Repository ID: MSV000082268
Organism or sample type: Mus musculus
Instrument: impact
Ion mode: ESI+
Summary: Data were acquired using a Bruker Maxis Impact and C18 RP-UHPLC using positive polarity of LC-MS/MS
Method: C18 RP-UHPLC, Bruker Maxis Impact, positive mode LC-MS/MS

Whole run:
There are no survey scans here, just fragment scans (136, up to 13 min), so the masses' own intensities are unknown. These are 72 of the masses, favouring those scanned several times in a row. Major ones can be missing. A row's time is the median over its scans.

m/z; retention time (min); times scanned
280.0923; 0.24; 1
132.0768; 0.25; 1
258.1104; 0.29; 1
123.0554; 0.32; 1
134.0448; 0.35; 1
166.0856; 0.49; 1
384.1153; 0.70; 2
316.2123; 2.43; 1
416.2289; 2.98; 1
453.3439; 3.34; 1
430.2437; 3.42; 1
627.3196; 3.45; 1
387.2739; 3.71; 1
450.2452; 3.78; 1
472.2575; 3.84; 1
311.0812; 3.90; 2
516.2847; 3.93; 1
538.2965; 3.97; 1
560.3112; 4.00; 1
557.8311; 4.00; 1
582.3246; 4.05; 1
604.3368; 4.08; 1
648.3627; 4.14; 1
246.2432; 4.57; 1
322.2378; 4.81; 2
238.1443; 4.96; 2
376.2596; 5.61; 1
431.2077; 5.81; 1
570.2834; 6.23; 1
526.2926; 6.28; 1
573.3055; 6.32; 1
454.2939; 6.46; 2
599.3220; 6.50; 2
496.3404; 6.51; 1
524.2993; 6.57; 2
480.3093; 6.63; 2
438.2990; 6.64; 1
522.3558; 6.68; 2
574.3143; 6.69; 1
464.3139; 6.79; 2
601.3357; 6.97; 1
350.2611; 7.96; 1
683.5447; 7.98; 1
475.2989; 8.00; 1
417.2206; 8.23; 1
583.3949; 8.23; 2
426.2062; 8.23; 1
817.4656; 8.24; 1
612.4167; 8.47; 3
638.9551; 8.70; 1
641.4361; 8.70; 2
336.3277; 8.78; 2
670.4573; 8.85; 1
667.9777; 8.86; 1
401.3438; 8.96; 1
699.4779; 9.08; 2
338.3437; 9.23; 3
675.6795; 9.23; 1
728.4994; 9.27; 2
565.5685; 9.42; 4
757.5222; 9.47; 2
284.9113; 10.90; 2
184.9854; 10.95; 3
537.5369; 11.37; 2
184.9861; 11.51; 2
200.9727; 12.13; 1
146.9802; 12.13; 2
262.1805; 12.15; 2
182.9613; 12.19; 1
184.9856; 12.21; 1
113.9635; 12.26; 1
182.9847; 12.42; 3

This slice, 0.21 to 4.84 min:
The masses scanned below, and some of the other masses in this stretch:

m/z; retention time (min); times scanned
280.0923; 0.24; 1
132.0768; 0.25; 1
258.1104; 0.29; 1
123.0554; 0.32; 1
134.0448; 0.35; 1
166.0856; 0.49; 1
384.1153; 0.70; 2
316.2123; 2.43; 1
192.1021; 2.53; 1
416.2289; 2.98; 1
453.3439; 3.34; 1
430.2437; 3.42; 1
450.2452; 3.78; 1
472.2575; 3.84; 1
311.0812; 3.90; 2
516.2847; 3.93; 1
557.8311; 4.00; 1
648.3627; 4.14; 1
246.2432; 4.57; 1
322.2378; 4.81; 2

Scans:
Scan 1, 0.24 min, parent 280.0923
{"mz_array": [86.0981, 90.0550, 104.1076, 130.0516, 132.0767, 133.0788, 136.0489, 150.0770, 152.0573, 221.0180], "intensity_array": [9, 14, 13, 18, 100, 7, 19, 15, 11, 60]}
Ion formula C8H20NNaO6P+; adduct and structure open. A better scan would help confirm this.

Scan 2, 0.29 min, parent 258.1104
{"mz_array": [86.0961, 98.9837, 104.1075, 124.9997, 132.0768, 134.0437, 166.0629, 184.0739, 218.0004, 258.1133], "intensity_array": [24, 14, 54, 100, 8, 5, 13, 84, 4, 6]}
Putatively Glycero-3-phosphocholine (C8H20NO6P, [M+H]+): [N+](C)(C)(C)CCOP(=O)([O-])OCC(O)CO.
Assigned peaks: m/z 86.0961 C5H12N+; m/z 98.9837 H4O4P+; m/z 104.1075 C5H14NO+ choline; m/z 124.9997 C2H6O4P+; m/z 166.0629 C5H13NO3P+ from *P(=O)([O-])OCC[N+](C)(C)C; m/z 184.0739 C5H15NO4P+ phosphocholine head group; m/z 258.1133 precursor

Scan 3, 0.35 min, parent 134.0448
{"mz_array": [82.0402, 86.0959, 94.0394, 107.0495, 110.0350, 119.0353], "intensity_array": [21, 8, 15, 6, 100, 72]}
Small ions: 119.0353 C5H3N4+, 82.0402 C3H4N3+.

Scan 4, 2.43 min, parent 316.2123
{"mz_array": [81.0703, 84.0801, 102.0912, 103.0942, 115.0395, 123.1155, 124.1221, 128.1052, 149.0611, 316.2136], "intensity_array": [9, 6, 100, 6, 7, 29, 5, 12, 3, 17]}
Likely formula C16H29NO5 ([M+H]+, ion C16H30NO5+). A better scan would help confirm this.
Assigned peaks: m/z 81.0703 C6H9+; m/z 84.0801 C5H10N+; m/z 102.0912 C5H12NO+; m/z 115.0395 C5H7O3+; m/z 316.2136 precursor
Candidates for C16H29NO5 [M+H]+, with the chance of each: COC(=O)CCC(=O)OCCN1C(C)(C)CC(O)CC1(C)C 9%; CC1(C)CC(OC(=O)CCCC(=O)O)CC(C)(C)N1CCO (in silico) 3%; COC(=O)CCC(=O)OC1CC(C)(C)N(CCO)C(C)(C)C1 (in silico) 3%; other 85%

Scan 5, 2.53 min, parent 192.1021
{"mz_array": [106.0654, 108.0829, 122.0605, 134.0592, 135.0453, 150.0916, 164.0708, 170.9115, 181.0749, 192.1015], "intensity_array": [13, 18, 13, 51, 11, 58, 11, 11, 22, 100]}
Ion formula C11H14NO2+; adduct and structure open. A better scan would help confirm this.
Assigned peaks: m/z 106.0654 C7H8N+; m/z 122.0605 C7H8NO+; m/z 134.0592 C8H8NO+; m/z 150.0916 C9H12NO+; m/z 164.0708 C9H10NO2+; m/z 192.1015 precursor

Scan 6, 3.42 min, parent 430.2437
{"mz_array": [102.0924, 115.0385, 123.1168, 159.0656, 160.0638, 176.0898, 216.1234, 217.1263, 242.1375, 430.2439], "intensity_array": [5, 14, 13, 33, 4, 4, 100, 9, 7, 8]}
[M+H]+ of C21H35NO8, probably COC(=O)CCC(=O)OCCN1C(C)(C)CC(OC(=O)CCC(=O)OC)CC1(C)C.
Assigned peaks: m/z 102.0924 C5H12NO+; m/z 115.0385 C5H7O3+ from *C(=O)CCC(=O)OC; m/z 123.1168 C9H15+; m/z 159.0656 C7H11O4+ from *CCOC(=O)CCC(=O)OC; m/z 216.1234 C10H18NO4+; m/z 430.2439 precursor
Candidates for C21H35NO8 [M+H]+, with the chance of each: COC(=O)CCC(=O)OCCN1C(C)(C)CC(OC(=O)CCC(=O)OC)CC1(C)C 78%; other 22%

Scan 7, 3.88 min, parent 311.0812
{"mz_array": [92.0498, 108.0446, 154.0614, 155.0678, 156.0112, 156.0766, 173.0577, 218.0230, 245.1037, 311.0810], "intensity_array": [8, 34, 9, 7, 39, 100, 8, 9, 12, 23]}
[M+H]+ of C12H14N4O4S, probably Sulfadimethoxine, COc1cc(NS(=O)(=O)c2ccc(N)cc2)nc(OC)n1.
Assigned peaks: m/z 92.0498 C6H6N+ from *c1ccc(N)cc1; m/z 108.0446 C6H6NO+; m/z 154.0614 C6H8N3O2+ from *Nc1cc(OC)nc(OC)n1; m/z 156.0112 C6H6NO2S+ from *S(=O)(=O)c1ccc(N)cc1; m/z 156.0766 C6H10N3O2+ from *Nc1cc(OC)nc(OC)n1; m/z 218.0230 C6H8N3O4S+ from *S(=O)(=O)Nc1cc(OC)nc(OC)n1; m/z 245.1037 C12H13N4O2+; m/z 311.0810 precursor
Candidates for C12H14N4O4S [M+H]+, with the chance of each: Sulfadimethoxine, COc1cc(NS(=O)(=O)c2ccc(N)cc2)nc(OC)n1 79%; sulphamoprine, COc1cc(OC)nc(NS(=O)(=O)c2ccc(N)cc2)n1 9%; Sulfadoxine, COc1ncnc(NS(=O)(=O)c2ccc(N)cc2)c1OC 5%; other 7%

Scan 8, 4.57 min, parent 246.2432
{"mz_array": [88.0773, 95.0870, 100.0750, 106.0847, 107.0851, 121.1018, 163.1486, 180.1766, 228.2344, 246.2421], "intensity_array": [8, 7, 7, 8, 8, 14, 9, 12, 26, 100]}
Ion formula C14H32NO2+; adduct and structure open.

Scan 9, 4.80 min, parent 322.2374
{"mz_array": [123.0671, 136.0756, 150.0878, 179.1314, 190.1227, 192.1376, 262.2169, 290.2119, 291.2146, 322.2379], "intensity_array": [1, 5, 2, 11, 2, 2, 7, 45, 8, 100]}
[M+H]+ of C19H31NO3; a weak lead is methyl 12-(5-hydroxy-6-methyl-2-pyridinyl)dodecanoate, COC(=O)CCCCCCCCCCCc1ccc(O)c(C)n1 or something close to it.
Assigned peaks: m/z 136.0756 C8H10NO+; m/z 179.1314 C11H17NO+•; m/z 192.1376 C12H18NO+; m/z 262.2169 C17H28NO+; m/z 290.2119 C18H28NO2+; m/z 322.2379 precursor
Candidates for C19H31NO3 [M+H]+, with the chance of each: methyl 12-(5-hydroxy-6-methyl-2-pyridinyl)dodecanoate, COC(=O)CCCCCCCCCCCc1ccc(O)c(C)n1 27%; other 73%

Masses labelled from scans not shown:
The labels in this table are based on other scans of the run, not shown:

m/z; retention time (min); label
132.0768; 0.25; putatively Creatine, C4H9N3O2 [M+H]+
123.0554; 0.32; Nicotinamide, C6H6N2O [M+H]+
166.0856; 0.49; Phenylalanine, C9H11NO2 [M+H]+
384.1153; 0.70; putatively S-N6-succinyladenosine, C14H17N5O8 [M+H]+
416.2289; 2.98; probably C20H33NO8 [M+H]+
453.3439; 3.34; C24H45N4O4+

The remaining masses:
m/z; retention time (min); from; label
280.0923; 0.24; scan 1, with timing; probably [M+Na]+ of the molecule that gives 258.1104 (putatively Glycero-3-phosphocholine)
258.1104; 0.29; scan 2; putatively Glycero-3-phosphocholine, C8H20NO6P [M+H]+
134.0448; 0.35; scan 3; no label
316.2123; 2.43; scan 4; probably C16H29NO5 [M+H]+
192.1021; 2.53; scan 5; probably C11H14NO2+
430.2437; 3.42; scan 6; likely COC(=O)CCC(=O)OCCN1C(C)(C)CC(OC(=O)CCC(=O)OC)CC1(C)C, C21H35NO8 [M+H]+, usually a lab contaminant
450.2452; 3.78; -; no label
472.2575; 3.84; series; likely a PEG-type polymer or detergent, one of a series 44.026 Da apart in neutral mass
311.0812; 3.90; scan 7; likely Sulfadimethoxine, C12H14N4O4S [M+H]+, often an added standard
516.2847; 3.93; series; likely a PEG-type polymer or detergent, one of a series 44.026 Da apart in neutral mass
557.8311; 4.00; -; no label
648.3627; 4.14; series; likely a PEG-type polymer or detergent, one of a series 44.026 Da apart in neutral mass
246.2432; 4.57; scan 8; probably C14H32NO2+
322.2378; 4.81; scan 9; tentatively methyl 12-(5-hydroxy-6-methyl-2-pyridinyl)dodecanoate or an isomer, C19H31NO3 [M+H]+

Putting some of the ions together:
- At 0.29 min, 2 masses probably come from one molecule, putatively Glycero-3-phosphocholine (C8H20NO6P): 258.1104 [M+H]+ and 280.0923 [M+Na]+.